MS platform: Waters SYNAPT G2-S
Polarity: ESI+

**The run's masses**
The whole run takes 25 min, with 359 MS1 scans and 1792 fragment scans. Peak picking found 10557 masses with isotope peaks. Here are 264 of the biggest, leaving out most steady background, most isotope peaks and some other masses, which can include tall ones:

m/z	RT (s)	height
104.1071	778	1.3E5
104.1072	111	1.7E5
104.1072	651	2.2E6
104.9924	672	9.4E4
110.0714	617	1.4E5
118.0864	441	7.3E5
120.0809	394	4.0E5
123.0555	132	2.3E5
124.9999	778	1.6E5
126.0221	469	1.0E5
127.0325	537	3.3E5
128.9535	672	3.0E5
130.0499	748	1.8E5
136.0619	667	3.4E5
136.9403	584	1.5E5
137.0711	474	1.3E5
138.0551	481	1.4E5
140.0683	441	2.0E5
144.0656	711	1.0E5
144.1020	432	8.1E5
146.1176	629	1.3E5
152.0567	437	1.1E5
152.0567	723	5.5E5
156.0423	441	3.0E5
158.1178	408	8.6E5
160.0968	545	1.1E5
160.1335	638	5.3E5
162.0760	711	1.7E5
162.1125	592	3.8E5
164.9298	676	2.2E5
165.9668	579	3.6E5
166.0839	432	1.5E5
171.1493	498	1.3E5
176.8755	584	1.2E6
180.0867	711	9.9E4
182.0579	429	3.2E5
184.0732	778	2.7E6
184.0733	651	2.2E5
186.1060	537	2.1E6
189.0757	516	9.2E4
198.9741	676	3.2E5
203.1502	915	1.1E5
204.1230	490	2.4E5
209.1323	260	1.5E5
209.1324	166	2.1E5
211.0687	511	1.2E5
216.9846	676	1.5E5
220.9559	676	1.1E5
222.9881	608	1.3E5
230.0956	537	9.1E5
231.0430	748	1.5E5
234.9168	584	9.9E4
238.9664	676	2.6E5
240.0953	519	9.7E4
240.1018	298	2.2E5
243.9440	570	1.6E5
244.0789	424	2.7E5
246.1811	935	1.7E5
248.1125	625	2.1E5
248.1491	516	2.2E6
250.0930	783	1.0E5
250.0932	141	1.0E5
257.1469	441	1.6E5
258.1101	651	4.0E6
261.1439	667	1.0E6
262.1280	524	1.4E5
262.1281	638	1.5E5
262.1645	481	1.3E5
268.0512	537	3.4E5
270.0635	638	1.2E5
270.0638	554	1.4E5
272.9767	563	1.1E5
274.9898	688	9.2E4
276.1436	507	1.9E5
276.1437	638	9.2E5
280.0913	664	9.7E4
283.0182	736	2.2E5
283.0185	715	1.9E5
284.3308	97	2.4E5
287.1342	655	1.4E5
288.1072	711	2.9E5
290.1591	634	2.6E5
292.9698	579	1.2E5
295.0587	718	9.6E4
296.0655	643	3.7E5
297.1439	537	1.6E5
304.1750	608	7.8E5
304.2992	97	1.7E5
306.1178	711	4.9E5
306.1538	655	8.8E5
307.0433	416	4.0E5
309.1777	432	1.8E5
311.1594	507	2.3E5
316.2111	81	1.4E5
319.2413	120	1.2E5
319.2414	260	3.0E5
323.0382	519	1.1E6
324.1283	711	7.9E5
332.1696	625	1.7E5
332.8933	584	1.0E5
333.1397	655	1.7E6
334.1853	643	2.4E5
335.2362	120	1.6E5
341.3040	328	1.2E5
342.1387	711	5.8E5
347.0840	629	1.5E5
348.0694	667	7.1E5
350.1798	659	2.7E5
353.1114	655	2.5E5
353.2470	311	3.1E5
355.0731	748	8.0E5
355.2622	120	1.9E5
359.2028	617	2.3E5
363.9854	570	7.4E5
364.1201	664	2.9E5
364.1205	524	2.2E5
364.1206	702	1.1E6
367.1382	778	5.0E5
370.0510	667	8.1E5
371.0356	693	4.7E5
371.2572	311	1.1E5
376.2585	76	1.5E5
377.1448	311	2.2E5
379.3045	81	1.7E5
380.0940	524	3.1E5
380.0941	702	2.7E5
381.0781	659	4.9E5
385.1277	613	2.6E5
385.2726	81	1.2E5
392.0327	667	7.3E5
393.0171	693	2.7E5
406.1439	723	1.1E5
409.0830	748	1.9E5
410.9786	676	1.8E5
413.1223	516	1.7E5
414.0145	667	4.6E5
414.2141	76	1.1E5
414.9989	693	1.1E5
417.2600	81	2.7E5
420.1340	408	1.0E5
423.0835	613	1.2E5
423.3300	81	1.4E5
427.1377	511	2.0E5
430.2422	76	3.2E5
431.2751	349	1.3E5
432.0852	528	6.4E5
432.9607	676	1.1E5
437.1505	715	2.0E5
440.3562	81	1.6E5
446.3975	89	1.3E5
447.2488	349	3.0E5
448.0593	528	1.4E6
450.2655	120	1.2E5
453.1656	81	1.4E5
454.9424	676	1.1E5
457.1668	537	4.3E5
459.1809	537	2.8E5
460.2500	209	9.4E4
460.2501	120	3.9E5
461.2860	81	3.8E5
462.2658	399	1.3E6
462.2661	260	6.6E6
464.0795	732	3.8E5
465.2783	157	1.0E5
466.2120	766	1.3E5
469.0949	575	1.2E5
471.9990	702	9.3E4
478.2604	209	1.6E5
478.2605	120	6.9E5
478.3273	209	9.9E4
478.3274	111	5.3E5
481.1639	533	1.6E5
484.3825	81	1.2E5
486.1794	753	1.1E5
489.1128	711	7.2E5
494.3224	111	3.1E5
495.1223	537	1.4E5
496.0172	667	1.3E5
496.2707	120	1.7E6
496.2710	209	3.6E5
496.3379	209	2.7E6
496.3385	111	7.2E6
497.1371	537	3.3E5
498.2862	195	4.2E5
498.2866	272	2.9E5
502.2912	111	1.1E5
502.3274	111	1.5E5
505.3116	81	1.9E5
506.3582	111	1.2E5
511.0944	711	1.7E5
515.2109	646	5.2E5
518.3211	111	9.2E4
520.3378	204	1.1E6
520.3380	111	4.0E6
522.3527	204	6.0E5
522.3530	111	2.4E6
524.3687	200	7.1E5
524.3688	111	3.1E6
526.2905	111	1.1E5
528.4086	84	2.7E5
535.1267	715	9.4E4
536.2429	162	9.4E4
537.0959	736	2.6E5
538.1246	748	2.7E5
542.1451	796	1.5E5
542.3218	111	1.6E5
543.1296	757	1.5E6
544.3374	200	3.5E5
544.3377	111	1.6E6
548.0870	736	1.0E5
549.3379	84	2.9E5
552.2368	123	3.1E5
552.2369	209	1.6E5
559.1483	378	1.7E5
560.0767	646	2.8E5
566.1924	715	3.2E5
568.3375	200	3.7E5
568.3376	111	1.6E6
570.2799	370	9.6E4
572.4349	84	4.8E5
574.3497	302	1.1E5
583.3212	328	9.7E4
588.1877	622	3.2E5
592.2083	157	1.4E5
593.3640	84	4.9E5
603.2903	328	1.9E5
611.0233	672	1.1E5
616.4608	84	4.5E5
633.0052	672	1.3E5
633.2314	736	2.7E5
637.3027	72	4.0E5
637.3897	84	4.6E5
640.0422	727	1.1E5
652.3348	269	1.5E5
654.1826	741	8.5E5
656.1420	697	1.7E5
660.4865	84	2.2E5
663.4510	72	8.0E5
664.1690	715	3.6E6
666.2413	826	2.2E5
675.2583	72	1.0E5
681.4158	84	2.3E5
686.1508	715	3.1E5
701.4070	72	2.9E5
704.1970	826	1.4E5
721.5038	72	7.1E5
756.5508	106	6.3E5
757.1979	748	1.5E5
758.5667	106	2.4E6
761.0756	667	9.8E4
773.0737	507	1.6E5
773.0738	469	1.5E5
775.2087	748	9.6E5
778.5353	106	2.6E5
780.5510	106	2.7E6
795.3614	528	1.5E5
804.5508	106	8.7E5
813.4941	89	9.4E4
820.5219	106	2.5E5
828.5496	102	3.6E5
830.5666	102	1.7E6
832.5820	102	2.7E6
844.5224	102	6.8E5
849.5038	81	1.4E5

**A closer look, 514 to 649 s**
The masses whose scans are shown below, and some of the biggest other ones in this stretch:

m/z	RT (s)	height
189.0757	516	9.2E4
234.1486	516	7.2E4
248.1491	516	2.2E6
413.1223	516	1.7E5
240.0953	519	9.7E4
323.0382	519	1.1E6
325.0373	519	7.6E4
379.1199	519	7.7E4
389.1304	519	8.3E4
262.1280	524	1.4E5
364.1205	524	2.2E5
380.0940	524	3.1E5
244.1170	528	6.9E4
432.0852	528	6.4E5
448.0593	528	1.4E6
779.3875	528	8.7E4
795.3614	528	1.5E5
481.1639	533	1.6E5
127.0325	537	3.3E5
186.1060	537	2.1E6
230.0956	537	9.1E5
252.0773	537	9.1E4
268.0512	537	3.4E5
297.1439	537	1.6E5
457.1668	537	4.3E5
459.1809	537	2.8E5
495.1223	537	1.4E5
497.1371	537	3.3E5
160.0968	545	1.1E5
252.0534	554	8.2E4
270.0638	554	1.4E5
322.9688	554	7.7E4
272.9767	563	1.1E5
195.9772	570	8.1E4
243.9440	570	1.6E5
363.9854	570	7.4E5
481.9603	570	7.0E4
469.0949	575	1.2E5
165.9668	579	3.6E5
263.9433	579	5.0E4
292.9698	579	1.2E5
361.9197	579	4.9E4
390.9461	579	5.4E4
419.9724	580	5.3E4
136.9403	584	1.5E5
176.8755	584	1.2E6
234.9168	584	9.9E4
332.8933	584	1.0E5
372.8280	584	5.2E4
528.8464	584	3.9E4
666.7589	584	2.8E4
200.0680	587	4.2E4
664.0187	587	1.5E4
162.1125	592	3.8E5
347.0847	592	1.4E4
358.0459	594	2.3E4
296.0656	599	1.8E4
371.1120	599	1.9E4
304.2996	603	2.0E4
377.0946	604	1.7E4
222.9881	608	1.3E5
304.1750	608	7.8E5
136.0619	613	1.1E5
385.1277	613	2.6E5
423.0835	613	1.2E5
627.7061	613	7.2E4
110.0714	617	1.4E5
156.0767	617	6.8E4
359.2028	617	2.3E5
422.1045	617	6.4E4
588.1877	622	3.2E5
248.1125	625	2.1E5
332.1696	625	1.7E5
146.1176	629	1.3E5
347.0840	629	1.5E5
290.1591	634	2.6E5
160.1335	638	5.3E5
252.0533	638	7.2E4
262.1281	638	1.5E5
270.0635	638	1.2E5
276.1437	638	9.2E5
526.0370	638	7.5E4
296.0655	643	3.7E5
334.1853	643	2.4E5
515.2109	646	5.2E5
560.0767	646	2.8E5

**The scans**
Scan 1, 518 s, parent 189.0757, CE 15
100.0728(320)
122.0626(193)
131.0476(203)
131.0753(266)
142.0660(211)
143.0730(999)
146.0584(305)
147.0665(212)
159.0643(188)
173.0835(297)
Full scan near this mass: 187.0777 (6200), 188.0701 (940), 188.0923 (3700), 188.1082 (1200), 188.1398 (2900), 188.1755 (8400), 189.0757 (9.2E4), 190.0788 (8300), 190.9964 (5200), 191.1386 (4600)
Precursor loses C2H2O to 147.0665.

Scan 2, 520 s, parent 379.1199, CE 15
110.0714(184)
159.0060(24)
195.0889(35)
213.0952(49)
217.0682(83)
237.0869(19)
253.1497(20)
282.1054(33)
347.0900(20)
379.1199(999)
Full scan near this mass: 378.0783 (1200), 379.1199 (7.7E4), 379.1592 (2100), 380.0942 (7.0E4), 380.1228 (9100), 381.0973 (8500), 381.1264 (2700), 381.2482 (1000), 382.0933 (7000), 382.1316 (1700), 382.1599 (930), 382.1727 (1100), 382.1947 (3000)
Precursor loses C6H10O5 to 217.0682.

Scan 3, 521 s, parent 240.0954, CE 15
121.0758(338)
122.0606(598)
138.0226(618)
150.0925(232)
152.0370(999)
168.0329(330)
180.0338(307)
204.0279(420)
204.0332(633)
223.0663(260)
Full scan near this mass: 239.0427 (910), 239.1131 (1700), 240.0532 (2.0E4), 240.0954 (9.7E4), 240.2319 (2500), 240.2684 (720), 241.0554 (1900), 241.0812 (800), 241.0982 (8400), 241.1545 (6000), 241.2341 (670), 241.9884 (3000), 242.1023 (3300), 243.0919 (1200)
Not annotated.

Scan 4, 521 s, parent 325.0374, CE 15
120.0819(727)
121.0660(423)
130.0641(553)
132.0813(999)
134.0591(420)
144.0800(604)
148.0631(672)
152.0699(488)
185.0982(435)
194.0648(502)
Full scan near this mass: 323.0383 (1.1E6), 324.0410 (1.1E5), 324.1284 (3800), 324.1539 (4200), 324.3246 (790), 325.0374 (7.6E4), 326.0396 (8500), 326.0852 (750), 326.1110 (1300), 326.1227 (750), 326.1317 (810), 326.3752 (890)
Unassigned.

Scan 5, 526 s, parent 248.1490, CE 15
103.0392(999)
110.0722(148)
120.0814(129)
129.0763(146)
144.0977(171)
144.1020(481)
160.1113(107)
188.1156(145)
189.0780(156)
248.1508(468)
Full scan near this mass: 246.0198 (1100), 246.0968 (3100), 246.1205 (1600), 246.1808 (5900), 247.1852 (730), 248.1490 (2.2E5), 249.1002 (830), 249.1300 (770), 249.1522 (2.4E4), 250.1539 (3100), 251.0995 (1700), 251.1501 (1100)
Ion C11H22NO5+, likely [M+H]+ of C11H21NO5; structure open. This scan alone may not settle the call.
Peaks: 103.0392 = C4H7O3+; 120.0814 = C8H10N+; 144.1020 = C7H14NO2+; 248.1508 = C11H22NO5+ precursor

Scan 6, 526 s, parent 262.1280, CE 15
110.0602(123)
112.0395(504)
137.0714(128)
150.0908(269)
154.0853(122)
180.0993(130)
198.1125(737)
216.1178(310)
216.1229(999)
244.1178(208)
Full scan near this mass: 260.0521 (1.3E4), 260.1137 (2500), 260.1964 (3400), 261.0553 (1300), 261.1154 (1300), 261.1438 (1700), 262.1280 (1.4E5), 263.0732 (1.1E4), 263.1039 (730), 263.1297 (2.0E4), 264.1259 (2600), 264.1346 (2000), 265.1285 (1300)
Best ion formula, uncertain: C11H20NO6+.
Peaks: 110.0602 = C6H8NO+; 112.0395 = C5H6NO2+; 150.0908 = C9H12NO+; 198.1125 = C10H16NO3+; 216.1229 = C10H18NO4+; 244.1178 = C11H18NO5+

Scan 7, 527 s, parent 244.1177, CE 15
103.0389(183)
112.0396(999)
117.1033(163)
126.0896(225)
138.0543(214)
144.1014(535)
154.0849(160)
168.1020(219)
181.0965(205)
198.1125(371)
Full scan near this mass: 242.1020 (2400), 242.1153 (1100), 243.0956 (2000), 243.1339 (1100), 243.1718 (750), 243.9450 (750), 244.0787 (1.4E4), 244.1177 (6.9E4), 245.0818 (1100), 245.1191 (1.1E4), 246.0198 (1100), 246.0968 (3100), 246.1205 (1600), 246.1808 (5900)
Elutes with scan 6, which has this ion among its fragments, so it may be a piece formed before the scan. Going by this scan only: Best ion formula, uncertain: C11H18NO5+.
Peaks: 103.0389 = C4H7O3+; 112.0396 = C5H6NO2+; 138.0543 = C7H8NO2+; 144.1014 = C7H14NO2+; 168.1020 = C9H14NO2+; 198.1125 = C10H16NO3+

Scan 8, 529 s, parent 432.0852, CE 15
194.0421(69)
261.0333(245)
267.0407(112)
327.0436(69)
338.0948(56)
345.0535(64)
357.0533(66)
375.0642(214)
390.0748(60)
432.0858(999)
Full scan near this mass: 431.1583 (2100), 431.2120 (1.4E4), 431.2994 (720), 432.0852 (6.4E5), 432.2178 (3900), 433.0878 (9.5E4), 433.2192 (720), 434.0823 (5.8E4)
Ion C14H23N3NaO7S2+, likely [M+Na]+ of C14H23N3O7S2; structure open.
Structure candidates for C14H23N3O7S2 [M+Na]+, most likely first: CCSSCC(NC(=O)CCC(NC(C)=O)C(=O)O)C(=O)NCC(=O)O (in silico), p=0.20; none of these, p=0.80
Peaks: 267.0407 = C9H12N2NaO4S+; 327.0436 = C11H16N2NaO4S2+; 338.0948 = C12H17N3NaO7+; 357.0533 = C12H18N2NaO5S2+; 375.0642 = C12H20N2NaO6S2+; 390.0748 = C12H21N3NaO6S2+; 432.0858 = C14H23N3NaO7S2+ precursor

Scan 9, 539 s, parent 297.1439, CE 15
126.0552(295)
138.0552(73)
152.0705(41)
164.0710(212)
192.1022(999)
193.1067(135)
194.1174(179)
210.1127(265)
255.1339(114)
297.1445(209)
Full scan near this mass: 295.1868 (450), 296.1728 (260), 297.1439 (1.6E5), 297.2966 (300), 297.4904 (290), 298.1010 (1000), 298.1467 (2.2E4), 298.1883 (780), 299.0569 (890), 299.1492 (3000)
Best ion formula, uncertain: C14H21N2O5+. Class: Carboxylic acids and derivatives.
Structure candidates for C14H20N2O5 [M+H]+, most likely first: CC(=O)NC(CCCCn1cc(O)c(=O)cc1C)C(=O)O (in silico), p=0.09; CC(=O)NC(CCCCn1ccc(=O)c(O)c1C)C(=O)O (in silico), p=0.04; none of these, p=0.87
Peaks: 126.0552 = C6H8NO2+; 138.0552 = C7H8NO2+; 152.0705 = C8H10NO2+; 164.0710 = C9H10NO2+; 192.1022 = C11H14NO2+; 194.1174 = C11H16NO2+; 210.1127 = C11H16NO3+; 255.1339 = C12H19N2O4+; 297.1445 = C14H21N2O5+ precursor

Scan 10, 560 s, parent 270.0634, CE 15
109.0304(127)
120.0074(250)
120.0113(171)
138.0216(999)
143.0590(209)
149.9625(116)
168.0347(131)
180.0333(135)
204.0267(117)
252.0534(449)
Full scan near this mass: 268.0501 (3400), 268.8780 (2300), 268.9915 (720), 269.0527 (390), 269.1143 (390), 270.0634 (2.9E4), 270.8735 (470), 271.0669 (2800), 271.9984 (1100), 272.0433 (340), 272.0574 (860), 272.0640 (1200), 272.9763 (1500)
The ion is C8H16NO7S+. This scan alone may not settle the call.
Structure candidates for C8H17NO8S [M+H-H2O]+, most likely first: O=C(CNCCS(=O)(=O)O)C(O)C(O)C(O)CO, p=0.34; none of these, p=0.66
Peaks: 120.0113 = C3H6NO2S+; 138.0216 = C3H8NO3S+; 180.0333 = C5H10NO4S+; 252.0534 = C8H14NO6S+

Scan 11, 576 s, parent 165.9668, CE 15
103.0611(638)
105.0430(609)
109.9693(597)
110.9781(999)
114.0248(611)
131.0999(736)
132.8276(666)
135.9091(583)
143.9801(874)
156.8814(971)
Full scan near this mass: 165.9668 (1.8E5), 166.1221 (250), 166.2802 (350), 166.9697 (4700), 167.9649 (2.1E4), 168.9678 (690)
No annotation.

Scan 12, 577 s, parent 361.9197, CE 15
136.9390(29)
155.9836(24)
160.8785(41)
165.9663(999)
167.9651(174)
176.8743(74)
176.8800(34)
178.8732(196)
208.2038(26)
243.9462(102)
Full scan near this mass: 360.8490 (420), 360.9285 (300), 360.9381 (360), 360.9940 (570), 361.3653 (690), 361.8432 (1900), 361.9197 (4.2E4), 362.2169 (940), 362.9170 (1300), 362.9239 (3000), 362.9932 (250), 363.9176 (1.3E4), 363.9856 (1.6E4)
Likely inorganic or metal-containing ion.

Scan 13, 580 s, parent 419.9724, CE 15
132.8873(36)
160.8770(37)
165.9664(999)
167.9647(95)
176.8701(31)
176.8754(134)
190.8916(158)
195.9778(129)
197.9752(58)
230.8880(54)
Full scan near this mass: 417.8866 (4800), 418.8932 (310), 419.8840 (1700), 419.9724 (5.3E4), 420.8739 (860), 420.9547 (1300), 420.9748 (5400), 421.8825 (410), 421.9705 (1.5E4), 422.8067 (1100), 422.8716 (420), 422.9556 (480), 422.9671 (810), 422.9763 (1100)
Likely inorganic or metal-containing ion. This scan alone may not settle the call.

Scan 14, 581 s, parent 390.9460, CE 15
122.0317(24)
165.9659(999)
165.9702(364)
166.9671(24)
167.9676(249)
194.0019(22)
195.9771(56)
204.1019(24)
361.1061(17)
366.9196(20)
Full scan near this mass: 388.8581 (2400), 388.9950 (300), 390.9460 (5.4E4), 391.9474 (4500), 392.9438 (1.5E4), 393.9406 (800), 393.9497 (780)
Likely inorganic or metal-containing ion.

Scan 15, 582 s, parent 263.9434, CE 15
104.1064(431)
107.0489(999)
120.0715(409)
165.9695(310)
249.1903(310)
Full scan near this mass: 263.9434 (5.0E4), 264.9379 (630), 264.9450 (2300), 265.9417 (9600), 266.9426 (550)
Best ion formula, uncertain: C4H5NNaO7P2+. This scan alone may not settle the call. Some main peaks are unassigned, so the spectrum may be mixed.

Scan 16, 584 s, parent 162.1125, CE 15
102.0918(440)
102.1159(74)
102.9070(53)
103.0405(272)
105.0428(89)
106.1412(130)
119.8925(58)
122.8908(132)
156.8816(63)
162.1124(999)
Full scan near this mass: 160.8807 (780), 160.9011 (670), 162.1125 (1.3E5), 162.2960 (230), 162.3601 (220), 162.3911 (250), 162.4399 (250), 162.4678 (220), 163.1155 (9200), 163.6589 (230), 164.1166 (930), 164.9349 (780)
The ion is C7H16NO3+. This scan alone may not settle the call.

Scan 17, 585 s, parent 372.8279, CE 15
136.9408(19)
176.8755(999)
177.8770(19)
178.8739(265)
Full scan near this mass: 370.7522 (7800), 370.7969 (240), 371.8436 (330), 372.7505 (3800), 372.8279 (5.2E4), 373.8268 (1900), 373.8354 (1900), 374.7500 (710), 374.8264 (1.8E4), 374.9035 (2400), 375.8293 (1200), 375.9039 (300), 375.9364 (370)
Likely inorganic or metal-containing ion.

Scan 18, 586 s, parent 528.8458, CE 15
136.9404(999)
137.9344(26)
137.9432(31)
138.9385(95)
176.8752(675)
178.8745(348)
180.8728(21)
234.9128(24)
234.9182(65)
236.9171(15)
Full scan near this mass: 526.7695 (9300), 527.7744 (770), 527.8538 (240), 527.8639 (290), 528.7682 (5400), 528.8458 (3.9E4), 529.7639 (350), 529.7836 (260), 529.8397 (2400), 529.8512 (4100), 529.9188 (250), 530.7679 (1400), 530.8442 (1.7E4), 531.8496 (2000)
Likely inorganic or metal-containing ion.

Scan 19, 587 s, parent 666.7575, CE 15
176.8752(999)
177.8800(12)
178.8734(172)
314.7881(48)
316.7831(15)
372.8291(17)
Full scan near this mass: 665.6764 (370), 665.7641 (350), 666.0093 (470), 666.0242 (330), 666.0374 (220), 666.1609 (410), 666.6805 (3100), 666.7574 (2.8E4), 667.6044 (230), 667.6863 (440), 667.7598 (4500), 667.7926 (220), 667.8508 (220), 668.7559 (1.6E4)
Likely inorganic or metal-containing ion.

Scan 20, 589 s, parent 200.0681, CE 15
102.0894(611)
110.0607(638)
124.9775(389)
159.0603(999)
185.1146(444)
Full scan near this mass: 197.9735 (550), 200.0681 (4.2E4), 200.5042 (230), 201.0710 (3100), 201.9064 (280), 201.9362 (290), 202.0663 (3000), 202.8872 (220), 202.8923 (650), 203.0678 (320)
The ion is C7H15KNO3+. Another ion of the same compound would help confirm this. Some main peaks are unassigned, so the spectrum may be mixed.

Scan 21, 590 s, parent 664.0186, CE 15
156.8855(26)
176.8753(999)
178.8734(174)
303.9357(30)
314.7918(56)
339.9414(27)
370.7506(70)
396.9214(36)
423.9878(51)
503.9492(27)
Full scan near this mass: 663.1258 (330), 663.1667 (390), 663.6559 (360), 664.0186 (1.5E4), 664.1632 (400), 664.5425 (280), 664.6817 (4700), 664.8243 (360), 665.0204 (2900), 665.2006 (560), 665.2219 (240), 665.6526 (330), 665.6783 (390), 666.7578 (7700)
Likely inorganic or metal-containing ion.

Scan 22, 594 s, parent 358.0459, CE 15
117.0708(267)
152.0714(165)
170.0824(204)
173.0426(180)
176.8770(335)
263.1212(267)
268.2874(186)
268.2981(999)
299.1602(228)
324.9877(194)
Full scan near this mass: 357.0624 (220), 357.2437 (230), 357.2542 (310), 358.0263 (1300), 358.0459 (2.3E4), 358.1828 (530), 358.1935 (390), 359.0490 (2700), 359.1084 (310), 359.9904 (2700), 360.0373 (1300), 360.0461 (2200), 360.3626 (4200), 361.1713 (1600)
By mass alone: 152.0714 C8H10NO2+, 117.0708 C9H9+.

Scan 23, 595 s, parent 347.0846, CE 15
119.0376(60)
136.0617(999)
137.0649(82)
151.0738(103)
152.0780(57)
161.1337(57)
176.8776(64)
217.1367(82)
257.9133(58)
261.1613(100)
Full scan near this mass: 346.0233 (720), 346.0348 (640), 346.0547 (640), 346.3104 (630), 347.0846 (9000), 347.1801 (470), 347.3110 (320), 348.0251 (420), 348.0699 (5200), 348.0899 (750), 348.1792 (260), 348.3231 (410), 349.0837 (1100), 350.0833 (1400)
Best ion formula, uncertain: C10H16N6O6P+.
Peaks: 136.0617 = C5H6N5+

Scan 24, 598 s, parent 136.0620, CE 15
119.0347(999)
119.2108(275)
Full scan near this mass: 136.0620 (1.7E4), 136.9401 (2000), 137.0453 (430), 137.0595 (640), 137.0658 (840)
The ion is C5H6N5+. This scan alone may not settle the call.
Peaks: 119.0347 = C5H3N4+

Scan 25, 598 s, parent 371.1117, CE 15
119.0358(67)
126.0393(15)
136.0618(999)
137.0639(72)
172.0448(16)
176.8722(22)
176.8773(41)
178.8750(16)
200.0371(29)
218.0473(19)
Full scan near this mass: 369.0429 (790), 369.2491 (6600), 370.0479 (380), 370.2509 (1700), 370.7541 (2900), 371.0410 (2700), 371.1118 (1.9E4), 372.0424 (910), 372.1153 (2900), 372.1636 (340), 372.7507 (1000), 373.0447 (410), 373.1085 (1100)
Ion C13H19N6O5S+, likely [M+H]+ of C13H18N6O5S; structure open. Class: 5'-deoxyribonucleosides.
Structure candidates for C13H18N6O5S [M+H]+, most likely first: s-adenosyl-l-cysteine, Nc1ncnc2c1ncn2C1OC(CSCC(N)C(=O)O)C(O)C1O, p=0.55; none of these, p=0.45
Peaks: 119.0358 = C5H3N4+; 136.0618 = C5H6N5+

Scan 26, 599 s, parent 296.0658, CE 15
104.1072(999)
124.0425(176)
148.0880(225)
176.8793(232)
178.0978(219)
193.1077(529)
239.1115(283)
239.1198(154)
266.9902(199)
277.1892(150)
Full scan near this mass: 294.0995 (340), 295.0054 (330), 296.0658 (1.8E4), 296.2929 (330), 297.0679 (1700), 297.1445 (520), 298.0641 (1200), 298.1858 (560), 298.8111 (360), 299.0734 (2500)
By mass alone: 104.1072 C5H14NO+.

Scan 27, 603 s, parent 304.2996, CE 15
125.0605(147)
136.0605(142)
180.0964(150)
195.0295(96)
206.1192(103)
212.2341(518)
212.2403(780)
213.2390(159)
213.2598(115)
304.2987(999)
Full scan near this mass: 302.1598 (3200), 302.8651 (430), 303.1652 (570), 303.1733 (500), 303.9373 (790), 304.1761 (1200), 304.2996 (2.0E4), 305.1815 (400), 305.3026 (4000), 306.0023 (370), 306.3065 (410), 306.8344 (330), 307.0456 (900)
No annotation.

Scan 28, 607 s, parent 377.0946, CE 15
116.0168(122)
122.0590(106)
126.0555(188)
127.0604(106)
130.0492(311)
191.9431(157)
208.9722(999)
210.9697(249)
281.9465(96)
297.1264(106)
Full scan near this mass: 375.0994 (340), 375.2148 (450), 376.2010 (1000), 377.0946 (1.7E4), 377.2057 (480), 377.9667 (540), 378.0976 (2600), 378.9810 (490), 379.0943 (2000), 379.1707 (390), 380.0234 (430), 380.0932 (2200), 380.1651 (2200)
By mass alone: 130.0492 C5H8NO3+, 126.0555 C6H8NO2+.

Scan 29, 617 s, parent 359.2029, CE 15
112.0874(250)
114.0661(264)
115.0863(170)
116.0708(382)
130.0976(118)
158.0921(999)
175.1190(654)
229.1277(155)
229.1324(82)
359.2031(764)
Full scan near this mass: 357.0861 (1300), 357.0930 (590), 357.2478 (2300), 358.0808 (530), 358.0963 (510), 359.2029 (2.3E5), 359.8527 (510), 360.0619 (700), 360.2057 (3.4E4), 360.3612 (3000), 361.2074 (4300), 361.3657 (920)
Ion C14H27N6O5+, likely [M+H]+ of C14H26N6O5; structure open.
Peaks: 112.0874 = C5H10N3+; 114.0661 = C4H8N3O+; 115.0863 = C5H11N2O+; 116.0708 = C5H10NO2+; 130.0976 = C5H12N3O+; 158.0921 = C6H12N3O2+; 175.1190 = C6H15N4O2+; 359.2031 = C14H27N6O5+ precursor

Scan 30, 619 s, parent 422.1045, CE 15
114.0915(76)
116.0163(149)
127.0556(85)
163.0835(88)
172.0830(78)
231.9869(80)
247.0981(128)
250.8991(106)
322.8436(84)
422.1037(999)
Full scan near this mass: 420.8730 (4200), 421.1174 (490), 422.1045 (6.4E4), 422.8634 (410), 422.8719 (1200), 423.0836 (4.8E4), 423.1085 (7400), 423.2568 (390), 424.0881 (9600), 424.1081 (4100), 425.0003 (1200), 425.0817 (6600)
By mass alone: 114.0915 C6H12NO+.

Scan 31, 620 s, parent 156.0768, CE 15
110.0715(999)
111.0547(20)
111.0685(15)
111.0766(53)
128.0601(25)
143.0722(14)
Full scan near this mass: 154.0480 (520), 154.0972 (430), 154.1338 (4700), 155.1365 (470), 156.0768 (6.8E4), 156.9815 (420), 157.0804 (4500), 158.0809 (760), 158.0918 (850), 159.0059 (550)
histidine, NC(Cc1c[nH]cn1)C(=O)O; C6H9N3O2, [M+H]+. No standard was run. Class: Carboxylic acids and derivatives.
Structure candidates for C6H9N3O2 [M+H]+, most likely first: histidine, NC(Cc1c[nH]cn1)C(=O)O, p=0.91; none of these, p=0.09
Peaks: 110.0715 = C5H8N3+ histidine immonium

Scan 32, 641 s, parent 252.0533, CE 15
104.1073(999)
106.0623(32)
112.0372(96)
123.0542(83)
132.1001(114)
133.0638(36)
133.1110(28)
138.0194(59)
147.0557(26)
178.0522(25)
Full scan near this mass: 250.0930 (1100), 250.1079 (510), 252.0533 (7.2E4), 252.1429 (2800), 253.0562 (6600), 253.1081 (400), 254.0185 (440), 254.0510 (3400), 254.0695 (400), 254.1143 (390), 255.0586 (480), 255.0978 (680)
Best ion formula, uncertain: C8H14NO6S+. Another ion of the same compound would help confirm this.
Peaks: 104.1073 = C5H14NO+; 138.0194 = C6H4NO3+

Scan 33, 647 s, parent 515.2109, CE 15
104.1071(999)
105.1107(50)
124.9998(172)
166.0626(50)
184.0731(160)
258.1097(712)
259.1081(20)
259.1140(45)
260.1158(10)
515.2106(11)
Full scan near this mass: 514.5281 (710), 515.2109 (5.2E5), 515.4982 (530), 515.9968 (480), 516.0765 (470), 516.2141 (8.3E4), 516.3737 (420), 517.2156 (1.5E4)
The ion is C16H41N2O12P2+. Class: Glycerophospholipids.
Peaks: 104.1071 = C5H14NO+; 124.9998 = C2H6O4P+; 166.0626 = C5H13NO3P+; 184.0731 = C5H15NO4P+; 258.1097 = C8H21NO6P+; 515.2106 = C16H41N2O12P2+ precursor

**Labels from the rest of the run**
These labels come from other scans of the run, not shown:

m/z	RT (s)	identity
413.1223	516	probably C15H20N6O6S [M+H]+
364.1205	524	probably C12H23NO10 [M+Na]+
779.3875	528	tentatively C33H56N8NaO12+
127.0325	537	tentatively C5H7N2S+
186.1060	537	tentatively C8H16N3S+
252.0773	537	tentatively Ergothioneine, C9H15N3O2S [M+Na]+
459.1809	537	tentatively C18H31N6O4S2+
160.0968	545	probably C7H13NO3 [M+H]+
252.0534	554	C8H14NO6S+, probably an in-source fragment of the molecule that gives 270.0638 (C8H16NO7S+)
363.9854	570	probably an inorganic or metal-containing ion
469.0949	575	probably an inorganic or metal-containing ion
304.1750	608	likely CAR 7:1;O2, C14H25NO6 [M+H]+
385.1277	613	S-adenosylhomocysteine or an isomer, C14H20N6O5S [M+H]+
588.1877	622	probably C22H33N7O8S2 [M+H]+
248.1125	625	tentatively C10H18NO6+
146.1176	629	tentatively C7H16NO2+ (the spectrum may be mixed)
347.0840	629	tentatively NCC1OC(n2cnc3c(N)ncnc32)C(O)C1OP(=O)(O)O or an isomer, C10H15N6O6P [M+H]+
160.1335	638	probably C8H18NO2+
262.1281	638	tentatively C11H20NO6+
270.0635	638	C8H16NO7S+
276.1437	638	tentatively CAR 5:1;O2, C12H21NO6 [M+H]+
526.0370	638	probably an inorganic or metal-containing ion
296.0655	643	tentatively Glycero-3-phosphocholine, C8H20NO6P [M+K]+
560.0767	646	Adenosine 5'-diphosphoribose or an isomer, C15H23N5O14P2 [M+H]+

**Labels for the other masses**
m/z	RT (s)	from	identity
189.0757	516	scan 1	unlabelled
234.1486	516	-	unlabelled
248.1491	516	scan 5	probably C11H21NO5 [M+H]+
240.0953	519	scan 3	unlabelled
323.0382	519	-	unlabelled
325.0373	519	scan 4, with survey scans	probably an isotope peak of 323.0382
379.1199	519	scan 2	unlabelled
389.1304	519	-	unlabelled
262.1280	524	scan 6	tentatively C11H20NO6+
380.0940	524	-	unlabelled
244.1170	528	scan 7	tentatively C11H18NO5+
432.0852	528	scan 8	probably C14H23N3O7S2 [M+Na]+
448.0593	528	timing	probably [M+K]+ of the molecule that gives 432.0852 (C14H23N3O7S2)
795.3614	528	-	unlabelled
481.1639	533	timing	probably [2M+Na]+ of the molecule that gives 252.0773 (tentatively Ergothioneine)
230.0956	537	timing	probably [M+H]+ of the molecule that gives 252.0773 (tentatively Ergothioneine)
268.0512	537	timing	probably [M+K]+ of the molecule that gives 252.0773 (tentatively Ergothioneine)
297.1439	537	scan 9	tentatively C14H21N2O5+
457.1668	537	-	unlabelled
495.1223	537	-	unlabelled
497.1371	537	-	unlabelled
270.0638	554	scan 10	probably C8H16NO7S+
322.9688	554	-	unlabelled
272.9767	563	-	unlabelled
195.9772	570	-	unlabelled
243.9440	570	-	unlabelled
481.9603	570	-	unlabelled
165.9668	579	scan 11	unlabelled
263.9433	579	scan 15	tentatively C4H5NNaO7P2+ (the spectrum may be mixed)
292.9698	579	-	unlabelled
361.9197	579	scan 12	probably an inorganic or metal-containing ion
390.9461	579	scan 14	probably an inorganic or metal-containing ion
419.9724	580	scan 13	probably an inorganic or metal-containing ion
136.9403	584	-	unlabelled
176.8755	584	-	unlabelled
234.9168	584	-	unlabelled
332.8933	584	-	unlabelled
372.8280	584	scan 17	probably an inorganic or metal-containing ion
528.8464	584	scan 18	probably an inorganic or metal-containing ion
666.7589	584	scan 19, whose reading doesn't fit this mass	unlabelled
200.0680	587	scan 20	probably C7H15KNO3+ (the spectrum may be mixed)
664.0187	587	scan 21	probably an inorganic or metal-containing ion
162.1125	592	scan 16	probably C7H16NO3+
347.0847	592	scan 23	tentatively C10H16N6O6P+
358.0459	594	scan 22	unlabelled
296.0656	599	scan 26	unlabelled
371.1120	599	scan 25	probably C13H18N6O5S [M+H]+
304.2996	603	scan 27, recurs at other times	unlabelled (perhaps background, or a peak's tail)
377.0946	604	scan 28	unlabelled
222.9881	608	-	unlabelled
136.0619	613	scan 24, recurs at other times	probably C5H6N5+ (perhaps background, or a peak's tail)
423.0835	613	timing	probably [M+K]+ of the molecule that gives 385.1277 (S-adenosylhomocysteine or an isomer)
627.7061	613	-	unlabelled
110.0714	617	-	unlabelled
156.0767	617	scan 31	histidine, C6H9N3O2 [M+H]+
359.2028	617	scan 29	probably C14H26N6O5 [M+H]+
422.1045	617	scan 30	unlabelled
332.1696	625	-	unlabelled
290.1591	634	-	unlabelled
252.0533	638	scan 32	tentatively C8H14NO6S+
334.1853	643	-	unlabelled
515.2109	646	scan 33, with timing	probably [2M+H]+ of the molecule that gives 296.0655 (tentatively Glycero-3-phosphocholine)

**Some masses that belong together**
- At 528 s, 2 masses probably come from one molecule, C14H23N3O7S2: 432.0852 [M+Na]+ and 448.0593 [M+K]+.
- At 537 s, 4 masses probably come from one molecule, tentatively Ergothioneine (C9H15N3O2S): 252.0773 [M+Na]+, 230.0956 [M+H]+, 268.0512 [M+K]+ and 481.1639 [2M+Na]+.
- At 613 s, 2 masses probably come from one molecule, S-adenosylhomocysteine or an isomer (C14H20N6O5S): 385.1277 [M+H]+ and 423.0835 [M+K]+.
- At 643 s, 2 masses probably come from one molecule, tentatively Glycero-3-phosphocholine (C8H20NO6P): 296.0655 [M+K]+ and 515.2109 [2M+H]+.